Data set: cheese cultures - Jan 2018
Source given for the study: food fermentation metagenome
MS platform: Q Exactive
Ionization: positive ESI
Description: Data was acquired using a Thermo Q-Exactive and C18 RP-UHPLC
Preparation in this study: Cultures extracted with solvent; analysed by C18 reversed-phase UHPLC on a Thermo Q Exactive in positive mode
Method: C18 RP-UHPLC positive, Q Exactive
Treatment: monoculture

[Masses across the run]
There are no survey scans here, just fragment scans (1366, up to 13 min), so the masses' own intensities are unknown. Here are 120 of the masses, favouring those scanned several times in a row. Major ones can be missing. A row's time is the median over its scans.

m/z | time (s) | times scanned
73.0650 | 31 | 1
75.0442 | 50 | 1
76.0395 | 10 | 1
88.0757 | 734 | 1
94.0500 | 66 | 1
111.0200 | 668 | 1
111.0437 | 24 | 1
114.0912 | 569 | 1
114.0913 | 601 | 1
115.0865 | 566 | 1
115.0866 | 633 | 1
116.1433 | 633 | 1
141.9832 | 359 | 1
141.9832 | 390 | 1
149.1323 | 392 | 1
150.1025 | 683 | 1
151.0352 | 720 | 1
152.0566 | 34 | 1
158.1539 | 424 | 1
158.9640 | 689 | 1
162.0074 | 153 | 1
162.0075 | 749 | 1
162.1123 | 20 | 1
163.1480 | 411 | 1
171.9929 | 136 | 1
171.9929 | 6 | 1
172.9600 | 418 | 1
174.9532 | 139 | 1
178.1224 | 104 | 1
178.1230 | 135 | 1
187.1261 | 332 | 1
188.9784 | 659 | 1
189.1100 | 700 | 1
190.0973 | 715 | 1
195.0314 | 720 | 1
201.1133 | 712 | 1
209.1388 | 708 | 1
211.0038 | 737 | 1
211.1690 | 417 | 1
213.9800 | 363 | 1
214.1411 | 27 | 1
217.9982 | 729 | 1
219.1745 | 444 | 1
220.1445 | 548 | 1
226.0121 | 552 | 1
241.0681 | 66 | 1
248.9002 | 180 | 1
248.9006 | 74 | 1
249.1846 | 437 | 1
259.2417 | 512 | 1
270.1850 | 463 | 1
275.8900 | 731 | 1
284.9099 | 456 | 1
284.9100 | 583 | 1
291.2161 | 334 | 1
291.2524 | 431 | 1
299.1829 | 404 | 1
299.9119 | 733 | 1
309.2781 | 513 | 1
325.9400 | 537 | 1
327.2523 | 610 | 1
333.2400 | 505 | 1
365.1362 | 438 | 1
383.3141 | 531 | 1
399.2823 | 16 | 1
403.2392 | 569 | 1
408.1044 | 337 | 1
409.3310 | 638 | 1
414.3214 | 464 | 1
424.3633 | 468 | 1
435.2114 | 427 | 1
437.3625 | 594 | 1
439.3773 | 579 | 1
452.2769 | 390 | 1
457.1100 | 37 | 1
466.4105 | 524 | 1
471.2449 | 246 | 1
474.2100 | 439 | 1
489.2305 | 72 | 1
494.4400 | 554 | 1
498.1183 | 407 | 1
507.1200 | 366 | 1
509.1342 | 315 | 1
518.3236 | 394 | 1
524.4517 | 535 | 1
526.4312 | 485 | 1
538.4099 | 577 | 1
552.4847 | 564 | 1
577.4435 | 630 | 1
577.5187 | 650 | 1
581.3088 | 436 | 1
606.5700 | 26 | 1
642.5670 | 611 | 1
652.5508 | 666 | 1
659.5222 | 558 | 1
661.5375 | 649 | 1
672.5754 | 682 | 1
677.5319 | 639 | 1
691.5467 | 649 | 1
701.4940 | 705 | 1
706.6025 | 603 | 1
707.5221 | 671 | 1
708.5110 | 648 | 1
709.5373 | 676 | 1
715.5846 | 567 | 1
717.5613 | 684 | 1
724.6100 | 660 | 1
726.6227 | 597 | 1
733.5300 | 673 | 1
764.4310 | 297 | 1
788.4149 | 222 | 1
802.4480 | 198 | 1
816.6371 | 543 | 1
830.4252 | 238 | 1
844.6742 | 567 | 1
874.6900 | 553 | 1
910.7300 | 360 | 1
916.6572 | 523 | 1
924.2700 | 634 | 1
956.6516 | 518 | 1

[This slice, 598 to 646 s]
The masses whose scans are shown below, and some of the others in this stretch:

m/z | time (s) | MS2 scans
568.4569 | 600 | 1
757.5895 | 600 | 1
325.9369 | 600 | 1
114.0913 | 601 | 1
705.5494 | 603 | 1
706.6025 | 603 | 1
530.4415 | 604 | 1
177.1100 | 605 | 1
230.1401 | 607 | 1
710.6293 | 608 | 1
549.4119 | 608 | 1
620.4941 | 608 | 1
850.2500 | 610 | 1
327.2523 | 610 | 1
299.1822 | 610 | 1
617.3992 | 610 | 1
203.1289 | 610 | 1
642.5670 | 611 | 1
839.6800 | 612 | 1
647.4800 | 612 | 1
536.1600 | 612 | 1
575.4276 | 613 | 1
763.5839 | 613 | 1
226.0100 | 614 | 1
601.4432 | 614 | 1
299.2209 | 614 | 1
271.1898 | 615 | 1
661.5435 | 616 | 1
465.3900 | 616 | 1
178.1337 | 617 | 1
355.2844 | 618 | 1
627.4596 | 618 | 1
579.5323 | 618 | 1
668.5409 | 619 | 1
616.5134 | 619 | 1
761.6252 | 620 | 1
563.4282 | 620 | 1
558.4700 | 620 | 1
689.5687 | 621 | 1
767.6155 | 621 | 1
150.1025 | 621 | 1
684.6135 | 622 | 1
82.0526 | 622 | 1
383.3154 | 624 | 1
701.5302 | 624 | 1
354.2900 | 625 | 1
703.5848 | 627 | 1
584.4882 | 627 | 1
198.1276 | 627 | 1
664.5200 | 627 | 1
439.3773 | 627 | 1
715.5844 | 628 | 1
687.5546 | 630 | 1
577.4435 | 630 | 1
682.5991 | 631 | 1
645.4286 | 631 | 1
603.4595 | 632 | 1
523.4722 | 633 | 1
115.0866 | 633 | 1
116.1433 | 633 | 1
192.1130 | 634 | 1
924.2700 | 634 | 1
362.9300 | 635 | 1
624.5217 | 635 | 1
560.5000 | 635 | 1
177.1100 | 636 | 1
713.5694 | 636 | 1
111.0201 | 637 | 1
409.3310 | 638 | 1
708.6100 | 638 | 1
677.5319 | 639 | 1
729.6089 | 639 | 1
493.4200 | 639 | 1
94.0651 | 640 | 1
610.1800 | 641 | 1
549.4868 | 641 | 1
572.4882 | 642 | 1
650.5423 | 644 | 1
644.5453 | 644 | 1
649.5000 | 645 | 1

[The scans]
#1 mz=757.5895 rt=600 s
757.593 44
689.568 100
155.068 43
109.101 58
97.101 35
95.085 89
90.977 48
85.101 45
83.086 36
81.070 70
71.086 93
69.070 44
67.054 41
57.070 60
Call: By mass alone: 109.101 C8H13+, 97.101 C7H13+, 95.085 C7H11+, 85.101 C6H13+, 83.086 C6H11+, 81.070 C6H9+, 71.086 C5H11+, 69.070 C5H9+, 67.054 C5H7+, 57.070 C4H9+.

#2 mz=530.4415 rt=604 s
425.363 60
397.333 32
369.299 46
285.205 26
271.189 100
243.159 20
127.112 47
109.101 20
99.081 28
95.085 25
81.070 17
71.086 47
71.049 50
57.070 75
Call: Ion formula probably C30H60NO6+.
Annotated peaks:
m/z 425.363 C26H49O4+
m/z 397.333 C24H45O4+
m/z 369.299 C22H41O4+
m/z 285.205 C16H29O4+
m/z 271.189 C15H27O4+
m/z 243.159 C13H23O4+
m/z 127.112 C8H15O+
m/z 109.101 C8H13+
m/z 99.081 C6H11O+
m/z 95.085 C7H11+
m/z 81.070 C6H9+
m/z 71.086 C5H11+
m/z 71.049 C4H7O+
m/z 57.070 C4H9+

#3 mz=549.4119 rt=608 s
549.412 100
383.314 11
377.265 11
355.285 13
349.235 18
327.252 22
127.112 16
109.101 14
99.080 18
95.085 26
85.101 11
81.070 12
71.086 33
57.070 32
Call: C31H58NaO6+; most likely C31H58O6 as [M+Na]+. No structure assigned. Estimated probability 1.00. Likely class: Glycerolipids.
Annotated peaks:
m/z 549.412 precursor
m/z 377.265 C21H38NaO4+
m/z 355.285 C21H39O4+
m/z 349.235 C19H34NaO4+
m/z 327.252 C19H35O4+
m/z 127.112 C8H15O+
m/z 109.101 C8H13+
m/z 99.080 C6H11O+
m/z 95.085 C7H11+
m/z 85.101 C6H13+
m/z 81.070 C6H9+
m/z 71.086 C5H11+
m/z 57.070 C4H9+

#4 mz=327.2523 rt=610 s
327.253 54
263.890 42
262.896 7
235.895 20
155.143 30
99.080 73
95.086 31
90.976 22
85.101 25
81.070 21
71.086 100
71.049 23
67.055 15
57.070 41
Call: Ion formula probably C19H35O4+. May be an in-source fragment. Estimated probability 0.84.
Annotated peaks:
m/z 327.253 precursor
m/z 155.143 C10H19O+
m/z 99.080 C6H11O+
m/z 95.086 C7H11+
m/z 85.101 C6H13+
m/z 81.070 C6H9+
m/z 71.086 C5H11+
m/z 71.049 C4H7O+
m/z 67.055 C5H7+
m/z 57.070 C4H9+

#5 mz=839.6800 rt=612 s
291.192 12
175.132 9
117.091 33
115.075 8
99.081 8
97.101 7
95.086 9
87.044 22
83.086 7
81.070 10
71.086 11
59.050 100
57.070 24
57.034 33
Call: By mass alone: 117.091 C6H13O2+, 115.075 C6H11O2+, 99.081 C6H11O+, 97.101 C7H13+, 95.086 C7H11+, 87.044 C4H7O2+, 83.086 C6H11+, 81.070 C6H9+, 71.086 C5H11+, 59.050 C3H7O+, 57.070 C4H9+, 57.034 C3H5O+.

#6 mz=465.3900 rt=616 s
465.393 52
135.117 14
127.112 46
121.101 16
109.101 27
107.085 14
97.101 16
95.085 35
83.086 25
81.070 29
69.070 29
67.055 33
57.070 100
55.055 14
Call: Composition C27H54NaO4+; not identified further. May be an in-source fragment. Estimated probability 0.95.
Annotated peaks:
m/z 465.393 precursor
m/z 135.117 C10H15+
m/z 127.112 C8H15O+
m/z 121.101 C9H13+
m/z 109.101 C8H13+
m/z 107.085 C8H11+
m/z 97.101 C7H13+
m/z 95.085 C7H11+
m/z 83.086 C6H11+
m/z 81.070 C6H9+
m/z 69.070 C5H9+
m/z 67.055 C5H7+
m/z 57.070 C4H9+
m/z 55.055 C4H7+

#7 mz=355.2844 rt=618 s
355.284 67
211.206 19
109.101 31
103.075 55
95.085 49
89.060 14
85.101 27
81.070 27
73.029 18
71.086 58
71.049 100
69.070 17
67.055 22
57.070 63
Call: Composition C21H39O4+; not identified further. Estimated probability 1.00. Likely class: Glycerolipids.
Annotated peaks:
m/z 355.284 precursor
m/z 211.206 C14H27O+
m/z 109.101 C8H13+
m/z 103.075 C5H11O2+
m/z 95.085 C7H11+
m/z 85.101 C6H13+
m/z 81.070 C6H9+
m/z 73.029 C3H5O2+
m/z 71.086 C5H11+
m/z 71.049 C4H7O+
m/z 69.070 C5H9+
m/z 67.055 C5H7+
m/z 57.070 C4H9+

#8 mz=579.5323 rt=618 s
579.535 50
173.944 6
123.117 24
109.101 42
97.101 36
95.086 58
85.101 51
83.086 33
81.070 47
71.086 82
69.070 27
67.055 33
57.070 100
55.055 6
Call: Composition C37H71O4+; not identified further. Estimated probability 1.00. Likely class: Glycerolipids.
Annotated peaks:
m/z 579.535 precursor
m/z 123.117 C9H15+
m/z 109.101 C8H13+
m/z 97.101 C7H13+
m/z 95.086 C7H11+
m/z 85.101 C6H13+
m/z 83.086 C6H11+
m/z 81.070 C6H9+
m/z 71.086 C5H11+
m/z 69.070 C5H9+
m/z 67.055 C5H7+
m/z 57.070 C4H9+
m/z 55.055 C4H7+

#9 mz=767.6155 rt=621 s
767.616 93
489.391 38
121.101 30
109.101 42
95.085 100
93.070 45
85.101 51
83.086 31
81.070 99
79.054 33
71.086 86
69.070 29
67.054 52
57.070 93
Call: C47H84NaO6+; most likely C47H84O6 as [M+Na]+. No structure assigned. Estimated probability 0.95.
Annotated peaks:
m/z 767.616 precursor
m/z 489.391 C29H54NaO4+
m/z 121.101 C9H13+
m/z 109.101 C8H13+
m/z 95.085 C7H11+
m/z 93.070 C7H9+
m/z 85.101 C6H13+
m/z 83.086 C6H11+
m/z 81.070 C6H9+
m/z 79.054 C6H7+
m/z 71.086 C5H11+
m/z 69.070 C5H9+
m/z 67.054 C5H7+
m/z 57.070 C4H9+

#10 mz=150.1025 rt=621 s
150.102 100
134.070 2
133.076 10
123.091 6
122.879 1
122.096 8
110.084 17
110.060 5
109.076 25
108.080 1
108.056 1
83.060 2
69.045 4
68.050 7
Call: Composition C8H12N3+; not identified further. Estimated probability 1.00.
Annotated peaks:
m/z 150.102 precursor
m/z 134.070 C7H8N3+ (loss of CH4)
m/z 133.076 C8H9N2+ (loss of NH3)
m/z 123.091 C7H11N2+ (loss of HCN)
m/z 109.076 C6H9N2+ (loss of C2H3N)
m/z 108.080 C7H10N+ (loss of CH2N2)
m/z 108.056 C5H6N3+ (loss of C3H6)
m/z 83.060 C4H7N2+ (loss of C4H5N)
m/z 69.045 C3H5N2+ (loss of C5H7N)
m/z 68.050 C4H6N+ (loss of C4H6N2)

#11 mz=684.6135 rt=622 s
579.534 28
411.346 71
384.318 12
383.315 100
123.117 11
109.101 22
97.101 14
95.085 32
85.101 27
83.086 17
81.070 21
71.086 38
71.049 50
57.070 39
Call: C41H82NO6+; most likely C41H78O6 as [M+NH4]+. No structure assigned. Estimated probability 0.99. Likely class: Glycerolipids.
Annotated peaks:
m/z 579.534 C37H71O4+
m/z 411.346 C25H47O4+
m/z 383.315 C23H43O4+
m/z 123.117 C9H15+
m/z 109.101 C8H13+
m/z 97.101 C7H13+
m/z 95.085 C7H11+
m/z 85.101 C6H13+
m/z 83.086 C6H11+
m/z 81.070 C6H9+
m/z 71.086 C5H11+
m/z 71.049 C4H7O+
m/z 57.070 C4H9+

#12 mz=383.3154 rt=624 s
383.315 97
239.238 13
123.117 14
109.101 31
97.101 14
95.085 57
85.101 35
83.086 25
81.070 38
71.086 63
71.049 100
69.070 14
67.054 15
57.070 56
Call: Composition C23H43O4+; not identified further. Estimated probability 1.00. Likely class: Glycerolipids.
Annotated peaks:
m/z 383.315 precursor
m/z 239.238 C16H31O+
m/z 123.117 C9H15+
m/z 109.101 C8H13+
m/z 97.101 C7H13+
m/z 95.085 C7H11+
m/z 85.101 C6H13+
m/z 83.086 C6H11+
m/z 81.070 C6H9+
m/z 71.086 C5H11+
m/z 71.049 C4H7O+
m/z 69.070 C5H9+
m/z 67.054 C5H7+
m/z 57.070 C4H9+

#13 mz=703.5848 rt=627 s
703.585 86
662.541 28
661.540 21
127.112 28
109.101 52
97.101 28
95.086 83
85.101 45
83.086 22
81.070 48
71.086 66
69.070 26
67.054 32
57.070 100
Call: Ion formula probably C42H80NaO6+.
Annotated peaks:
m/z 703.585 precursor
m/z 661.540 C39H74NaO6+ (loss of C3H6)
m/z 127.112 C8H15O+
m/z 109.101 C8H13+
m/z 97.101 C7H13+
m/z 95.086 C7H11+
m/z 85.101 C6H13+
m/z 83.086 C6H11+
m/z 81.070 C6H9+
m/z 71.086 C5H11+
m/z 69.070 C5H9+
m/z 67.054 C5H7+
m/z 57.070 C4H9+

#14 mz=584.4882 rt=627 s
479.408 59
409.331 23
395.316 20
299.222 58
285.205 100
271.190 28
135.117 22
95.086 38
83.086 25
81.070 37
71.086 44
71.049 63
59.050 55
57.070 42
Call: Level 3: TG 31:1 | C34H62O6 | [M+NH4]+. Only the total of carbons and double bonds is known.
Annotated peaks:
m/z 479.408 C30H55O4+
m/z 409.331 C25H45O4+
m/z 395.316 C24H43O4+
m/z 299.222 C17H31O4+
m/z 285.205 C16H29O4+
m/z 271.190 C15H27O4+
m/z 135.117 C10H15+
m/z 95.086 C7H11+
m/z 83.086 C6H11+
m/z 81.070 C6H9+
m/z 71.086 C5H11+
m/z 71.049 C4H7O+
m/z 59.050 C3H7O+
m/z 57.070 C4H9+

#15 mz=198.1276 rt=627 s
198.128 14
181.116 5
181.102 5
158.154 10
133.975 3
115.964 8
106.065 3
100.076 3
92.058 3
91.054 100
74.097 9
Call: Composition C14H16N+; not identified further. Estimated probability 1.00. Likely class: Benzene and substituted derivatives.
Annotated peaks:
m/z 198.128 precursor
m/z 181.102 C14H13+ (loss of NH3)
m/z 91.054 C7H7+

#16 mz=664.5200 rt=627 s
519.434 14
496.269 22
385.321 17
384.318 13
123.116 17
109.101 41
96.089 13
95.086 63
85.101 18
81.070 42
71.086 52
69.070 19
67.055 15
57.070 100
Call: By mass alone: 123.116 C9H15+, 109.101 C8H13+, 95.086 C7H11+, 85.101 C6H13+, 81.070 C6H9+, 71.086 C5H11+, 69.070 C5H9+, 67.055 C5H7+, 57.070 C4H9+.

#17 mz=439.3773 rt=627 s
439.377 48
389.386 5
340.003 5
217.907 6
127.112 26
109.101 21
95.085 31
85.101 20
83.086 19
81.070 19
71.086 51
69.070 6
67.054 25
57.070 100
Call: Composition C27H51O4+; not identified further. Estimated probability 1.00. Likely class: Glycerolipids.
Annotated peaks:
m/z 439.377 precursor
m/z 127.112 C8H15O+
m/z 109.101 C8H13+
m/z 95.085 C7H11+
m/z 85.101 C6H13+
m/z 83.086 C6H11+
m/z 81.070 C6H9+
m/z 71.086 C5H11+
m/z 69.070 C5H9+
m/z 67.054 C5H7+
m/z 57.070 C4H9+

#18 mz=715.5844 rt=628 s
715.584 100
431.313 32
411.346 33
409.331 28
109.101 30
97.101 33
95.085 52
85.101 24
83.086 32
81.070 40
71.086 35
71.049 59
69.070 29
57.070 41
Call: C43H80NaO6+; most likely C43H80O6 as [M+Na]+. No structure assigned. Estimated probability 0.97.
Annotated peaks:
m/z 715.584 precursor
m/z 431.313 C25H44NaO4+
m/z 411.346 C25H47O4+
m/z 409.331 C25H45O4+
m/z 109.101 C8H13+
m/z 97.101 C7H13+
m/z 95.085 C7H11+
m/z 85.101 C6H13+
m/z 83.086 C6H11+
m/z 81.070 C6H9+
m/z 71.086 C5H11+
m/z 71.049 C4H7O+
m/z 69.070 C5H9+
m/z 57.070 C4H9+

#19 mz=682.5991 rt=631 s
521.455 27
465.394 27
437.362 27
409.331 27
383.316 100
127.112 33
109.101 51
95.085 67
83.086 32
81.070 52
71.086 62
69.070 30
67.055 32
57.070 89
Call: Lipid: TG 38:1 (C41H76O6, [M+NH4]+).
Annotated peaks:
m/z 521.455 C33H61O4+
m/z 465.394 C29H53O4+
m/z 437.362 C27H49O4+
m/z 409.331 C25H45O4+
m/z 383.316 C23H43O4+
m/z 127.112 C8H15O+
m/z 109.101 C8H13+
m/z 95.085 C7H11+
m/z 83.086 C6H11+
m/z 81.070 C6H9+
m/z 71.086 C5H11+
m/z 69.070 C5H9+
m/z 67.055 C5H7+
m/z 57.070 C4H9+

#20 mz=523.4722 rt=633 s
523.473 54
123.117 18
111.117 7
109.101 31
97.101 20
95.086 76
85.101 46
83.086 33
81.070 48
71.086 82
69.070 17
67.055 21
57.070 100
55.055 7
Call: C33H63O4+; most likely C33H64O5 as [M+H-H2O]+. No structure assigned. Estimated probability 0.94. Likely class: Glycerolipids.
Annotated peaks:
m/z 523.473 precursor
m/z 123.117 C9H15+
m/z 111.117 C8H15+
m/z 109.101 C8H13+
m/z 97.101 C7H13+
m/z 95.086 C7H11+
m/z 85.101 C6H13+
m/z 83.086 C6H11+
m/z 81.070 C6H9+
m/z 71.086 C5H11+
m/z 69.070 C5H9+
m/z 67.055 C5H7+
m/z 57.070 C4H9+
m/z 55.055 C4H7+

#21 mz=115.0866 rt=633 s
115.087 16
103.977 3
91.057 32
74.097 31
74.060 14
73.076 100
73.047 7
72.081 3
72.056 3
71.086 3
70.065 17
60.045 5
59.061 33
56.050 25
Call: C5H11N2O+; most likely C5H10N2O as [M+H]+. No structure assigned. Estimated probability 0.96.
Annotated peaks:
m/z 115.087 precursor
m/z 74.060 C3H8NO+ (loss of C2H3N)
m/z 73.076 C3H9N2+ (loss of C2H2O)
m/z 70.065 C4H8N+ (loss of CH3NO)
m/z 60.045 C2H6NO+ (loss of C3H5N)
m/z 59.061 C2H7N2+ (loss of C3H4O)
m/z 56.050 C3H6N+ (loss of C2H5NO)
Possible structures for C5H10N2O [M+H]+ (probability):
N-ethanimidoyl-N-methylacetamide, CC(=N)N(C)C(C)=O, p=0.07
N-(1-aminopropylidene)acetamide, CCC(N)=NC(C)=O, p=0.05
other, p=0.88

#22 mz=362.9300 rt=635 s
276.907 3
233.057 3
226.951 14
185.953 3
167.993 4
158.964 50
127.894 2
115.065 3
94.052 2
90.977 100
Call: Likely salt cluster ion. Estimated probability 0.97.

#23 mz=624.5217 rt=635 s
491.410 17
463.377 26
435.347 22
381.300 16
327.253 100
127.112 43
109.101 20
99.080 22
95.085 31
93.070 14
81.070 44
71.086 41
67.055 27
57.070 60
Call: Level 3: TG 34:2 | C37H66O6 | [M+NH4]+.
Annotated peaks:
m/z 491.410 C31H55O4+
m/z 463.377 C29H51O4+
m/z 435.347 C27H47O4+
m/z 381.300 C23H41O4+
m/z 327.253 C19H35O4+
m/z 127.112 C8H15O+
m/z 109.101 C8H13+
m/z 99.080 C6H11O+
m/z 95.085 C7H11+
m/z 93.070 C7H9+
m/z 81.070 C6H9+
m/z 71.086 C5H11+
m/z 67.055 C5H7+
m/z 57.070 C4H9+

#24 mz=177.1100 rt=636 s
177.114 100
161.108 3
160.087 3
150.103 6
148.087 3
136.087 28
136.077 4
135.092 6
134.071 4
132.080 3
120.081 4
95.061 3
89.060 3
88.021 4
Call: By mass alone: 95.061 C5H7N2+.

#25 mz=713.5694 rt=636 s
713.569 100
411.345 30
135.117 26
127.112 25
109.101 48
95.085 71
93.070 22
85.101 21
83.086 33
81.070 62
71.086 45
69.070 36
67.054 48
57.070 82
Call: C43H78NaO6+; most likely C43H78O6 as [M+Na]+. No structure assigned. Estimated probability 0.92. Likely class: Glycerolipids.
Annotated peaks:
m/z 713.569 precursor
m/z 135.117 C10H15+
m/z 127.112 C8H15O+
m/z 109.101 C8H13+
m/z 95.085 C7H11+
m/z 93.070 C7H9+
m/z 85.101 C6H13+
m/z 83.086 C6H11+
m/z 81.070 C6H9+
m/z 71.086 C5H11+
m/z 69.070 C5H9+
m/z 67.054 C5H7+
m/z 57.070 C4H9+

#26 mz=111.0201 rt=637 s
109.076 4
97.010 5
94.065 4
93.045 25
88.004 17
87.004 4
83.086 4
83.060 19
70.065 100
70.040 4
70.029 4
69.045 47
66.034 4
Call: Not annotated.

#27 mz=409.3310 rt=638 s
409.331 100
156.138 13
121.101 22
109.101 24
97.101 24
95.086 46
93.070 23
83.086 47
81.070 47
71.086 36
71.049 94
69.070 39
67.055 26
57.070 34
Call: Composition C25H45O4+; not identified further. Estimated probability 0.98.
Annotated peaks:
m/z 409.331 precursor
m/z 121.101 C9H13+
m/z 109.101 C8H13+
m/z 97.101 C7H13+
m/z 95.086 C7H11+
m/z 93.070 C7H9+
m/z 83.086 C6H11+
m/z 81.070 C6H9+
m/z 71.086 C5H11+
m/z 71.049 C4H7O+
m/z 69.070 C5H9+
m/z 67.055 C5H7+
m/z 57.070 C4H9+

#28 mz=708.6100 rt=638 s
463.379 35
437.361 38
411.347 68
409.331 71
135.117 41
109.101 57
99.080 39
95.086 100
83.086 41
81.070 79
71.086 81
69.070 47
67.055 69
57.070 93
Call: Lipid: TG 40:2 (C43H78O6, [M+NH4]+).
Annotated peaks:
m/z 463.379 C29H51O4+
m/z 437.361 C27H49O4+
m/z 411.347 C25H47O4+
m/z 409.331 C25H45O4+
m/z 135.117 C10H15+
m/z 109.101 C8H13+
m/z 99.080 C6H11O+
m/z 95.086 C7H11+
m/z 83.086 C6H11+
m/z 81.070 C6H9+
m/z 71.086 C5H11+
m/z 69.070 C5H9+
m/z 67.055 C5H7+
m/z 57.070 C4H9+

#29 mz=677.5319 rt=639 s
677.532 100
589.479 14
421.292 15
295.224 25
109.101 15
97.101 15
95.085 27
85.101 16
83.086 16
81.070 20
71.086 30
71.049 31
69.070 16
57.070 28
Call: Ion formula probably C39H74NaO7+.
Annotated peaks:
m/z 677.532 precursor
m/z 589.479 C35H66NaO5+ (loss of C4H8O2)
m/z 421.292 C23H42NaO5+
m/z 295.224 C16H32NaO3+
m/z 109.101 C8H13+
m/z 97.101 C7H13+
m/z 95.085 C7H11+
m/z 85.101 C6H13+
m/z 83.086 C6H11+
m/z 81.070 C6H9+
m/z 71.086 C5H11+
m/z 71.049 C4H7O+
m/z 69.070 C5H9+
m/z 57.070 C4H9+

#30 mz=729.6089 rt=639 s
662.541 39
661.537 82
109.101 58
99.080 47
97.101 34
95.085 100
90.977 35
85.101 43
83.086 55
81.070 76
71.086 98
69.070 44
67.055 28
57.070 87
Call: By mass alone: 109.101 C8H13+, 99.080 C6H11O+, 97.101 C7H13+, 95.085 C7H11+, 85.101 C6H13+, 83.086 C6H11+, 81.070 C6H9+, 71.086 C5H11+, 69.070 C5H9+, 67.055 C5H7+, 57.070 C4H9+.

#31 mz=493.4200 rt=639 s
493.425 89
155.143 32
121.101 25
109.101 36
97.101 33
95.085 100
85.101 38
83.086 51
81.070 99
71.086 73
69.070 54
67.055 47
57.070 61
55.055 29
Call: By mass alone: 155.143 C10H19O+, 121.101 C9H13+, 109.101 C8H13+, 97.101 C7H13+, 95.085 C7H11+, 85.101 C6H13+, 83.086 C6H11+, 81.070 C6H9+, 71.086 C5H11+, 69.070 C5H9+, 67.055 C5H7+, 57.070 C4H9+, 55.055 C4H7+. Tentative formulas, best first: C26H57N2O6+ 0.10.

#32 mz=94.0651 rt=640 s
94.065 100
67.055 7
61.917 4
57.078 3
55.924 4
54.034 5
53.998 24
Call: C6H8N+; most likely C6H7N as [M+H]+. No structure assigned.

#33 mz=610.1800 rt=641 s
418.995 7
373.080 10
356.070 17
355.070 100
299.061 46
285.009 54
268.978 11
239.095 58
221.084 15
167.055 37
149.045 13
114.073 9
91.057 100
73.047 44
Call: Likely siloxane background ion. Estimated probability 0.95.

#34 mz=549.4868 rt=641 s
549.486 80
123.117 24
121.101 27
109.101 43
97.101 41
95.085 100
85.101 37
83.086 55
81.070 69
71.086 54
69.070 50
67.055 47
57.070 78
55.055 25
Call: Composition C35H65O4+; not identified further. Estimated probability 1.00. Likely class: Glycerolipids.
Annotated peaks:
m/z 549.486 precursor
m/z 123.117 C9H15+
m/z 121.101 C9H13+
m/z 109.101 C8H13+
m/z 97.101 C7H13+
m/z 95.085 C7H11+
m/z 85.101 C6H13+
m/z 83.086 C6H11+
m/z 81.070 C6H9+
m/z 71.086 C5H11+
m/z 69.070 C5H9+
m/z 67.055 C5H7+
m/z 57.070 C4H9+
m/z 55.055 C4H7+

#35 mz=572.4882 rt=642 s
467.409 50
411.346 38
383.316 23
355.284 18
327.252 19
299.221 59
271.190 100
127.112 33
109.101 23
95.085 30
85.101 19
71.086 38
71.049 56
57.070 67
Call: Lipid: TG 30:0 (C33H62O6, [M+NH4]+).
Annotated peaks:
m/z 467.409 C29H55O4+
m/z 411.346 C25H47O4+
m/z 383.316 C23H43O4+
m/z 355.284 C21H39O4+
m/z 327.252 C19H35O4+
m/z 299.221 C17H31O4+
m/z 271.190 C15H27O4+
m/z 127.112 C8H15O+
m/z 109.101 C8H13+
m/z 95.085 C7H11+
m/z 85.101 C6H13+
m/z 71.086 C5H11+
m/z 71.049 C4H7O+
m/z 57.070 C4H9+

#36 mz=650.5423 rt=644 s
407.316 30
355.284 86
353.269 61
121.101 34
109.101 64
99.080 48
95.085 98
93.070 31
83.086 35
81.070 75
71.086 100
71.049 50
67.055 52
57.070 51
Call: By mass alone: 121.101 C9H13+, 109.101 C8H13+, 99.080 C6H11O+, 95.085 C7H11+, 93.070 C7H9+, 83.086 C6H11+, 81.070 C6H9+, 71.086 C5H11+, 71.049 C4H7O+, 67.055 C5H7+, 57.070 C4H9+.

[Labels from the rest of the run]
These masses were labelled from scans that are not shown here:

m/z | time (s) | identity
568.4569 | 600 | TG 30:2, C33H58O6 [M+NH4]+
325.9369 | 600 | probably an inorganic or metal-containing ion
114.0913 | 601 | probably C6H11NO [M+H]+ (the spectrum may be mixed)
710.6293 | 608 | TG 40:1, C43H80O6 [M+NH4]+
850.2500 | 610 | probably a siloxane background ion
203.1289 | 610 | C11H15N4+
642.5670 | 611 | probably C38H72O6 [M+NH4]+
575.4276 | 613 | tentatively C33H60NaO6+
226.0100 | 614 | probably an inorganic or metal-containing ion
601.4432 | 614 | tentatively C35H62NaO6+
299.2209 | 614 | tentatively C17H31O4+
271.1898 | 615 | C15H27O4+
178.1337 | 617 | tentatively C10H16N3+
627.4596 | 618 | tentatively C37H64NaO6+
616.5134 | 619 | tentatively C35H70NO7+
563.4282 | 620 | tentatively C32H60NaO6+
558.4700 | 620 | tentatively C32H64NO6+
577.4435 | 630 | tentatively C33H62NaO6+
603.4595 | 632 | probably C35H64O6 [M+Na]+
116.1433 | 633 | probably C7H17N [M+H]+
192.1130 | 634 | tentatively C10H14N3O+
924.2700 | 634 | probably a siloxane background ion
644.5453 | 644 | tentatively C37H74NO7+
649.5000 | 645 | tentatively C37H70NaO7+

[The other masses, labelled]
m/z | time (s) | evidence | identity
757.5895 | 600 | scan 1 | unknown
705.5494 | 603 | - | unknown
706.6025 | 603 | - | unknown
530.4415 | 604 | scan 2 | tentatively C30H60NO6+
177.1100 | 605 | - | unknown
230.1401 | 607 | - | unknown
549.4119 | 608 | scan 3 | probably C31H58O6 [M+Na]+
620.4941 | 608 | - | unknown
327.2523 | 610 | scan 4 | tentatively C19H35O4+
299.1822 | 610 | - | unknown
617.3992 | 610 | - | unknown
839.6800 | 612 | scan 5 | unknown
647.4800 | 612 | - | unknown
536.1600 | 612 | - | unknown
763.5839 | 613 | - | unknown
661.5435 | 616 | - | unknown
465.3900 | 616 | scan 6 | probably C27H54NaO4+
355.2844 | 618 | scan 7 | C21H39O4+
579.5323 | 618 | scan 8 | C37H71O4+
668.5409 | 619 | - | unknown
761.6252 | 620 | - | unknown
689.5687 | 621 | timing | probably [M+Na]+ of the molecule that gives 684.6135 (C41H78O6)
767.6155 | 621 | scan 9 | probably C47H84O6 [M+Na]+
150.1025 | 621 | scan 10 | C8H12N3+
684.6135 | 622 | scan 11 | probably C41H78O6 [M+NH4]+
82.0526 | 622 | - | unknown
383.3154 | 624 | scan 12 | C23H43O4+
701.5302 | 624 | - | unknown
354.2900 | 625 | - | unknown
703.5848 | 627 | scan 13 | tentatively C42H80NaO6+
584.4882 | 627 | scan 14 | TG 31:1, C34H62O6 [M+NH4]+
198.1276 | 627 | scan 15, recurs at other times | C14H16N+ (perhaps background, or a peak's tail)
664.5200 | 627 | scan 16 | unknown
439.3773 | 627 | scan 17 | C27H51O4+
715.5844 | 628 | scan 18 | probably C43H80O6 [M+Na]+
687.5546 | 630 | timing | probably [M+Na]+ of the molecule that gives 682.5991 (TG 38:1)
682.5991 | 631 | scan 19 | TG 38:1, C41H76O6 [M+NH4]+
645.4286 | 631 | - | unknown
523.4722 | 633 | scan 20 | probably C33H64O5 [M+H-H2O]+
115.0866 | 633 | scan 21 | probably C5H10N2O [M+H]+
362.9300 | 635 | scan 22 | probably a salt cluster ion
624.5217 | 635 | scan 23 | TG 34:2, C37H66O6 [M+NH4]+
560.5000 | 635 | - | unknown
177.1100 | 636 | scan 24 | unknown
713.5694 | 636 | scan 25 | probably C43H78O6 [M+Na]+
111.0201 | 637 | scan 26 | unknown
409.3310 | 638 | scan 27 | C25H45O4+
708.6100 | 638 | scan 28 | TG 40:2, C43H78O6 [M+NH4]+
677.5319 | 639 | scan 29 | tentatively C39H74NaO7+
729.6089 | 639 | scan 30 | unknown
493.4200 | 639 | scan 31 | unknown
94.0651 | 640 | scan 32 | probably C6H7N [M+H]+
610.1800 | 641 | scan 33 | probably a siloxane background ion
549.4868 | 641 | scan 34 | C35H65O4+
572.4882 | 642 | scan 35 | TG 30:0, C33H62O6 [M+NH4]+
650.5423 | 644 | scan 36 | unknown

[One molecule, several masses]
- At 622 s, 2 masses probably come from one molecule, C41H78O6: 684.6135 [M+NH4]+ and 689.5687 [M+Na]+.
- At 631 s, 2 masses probably come from one molecule, TG 38:1 (C41H76O6): 682.5991 [M+NH4]+ and 687.5546 [M+Na]+.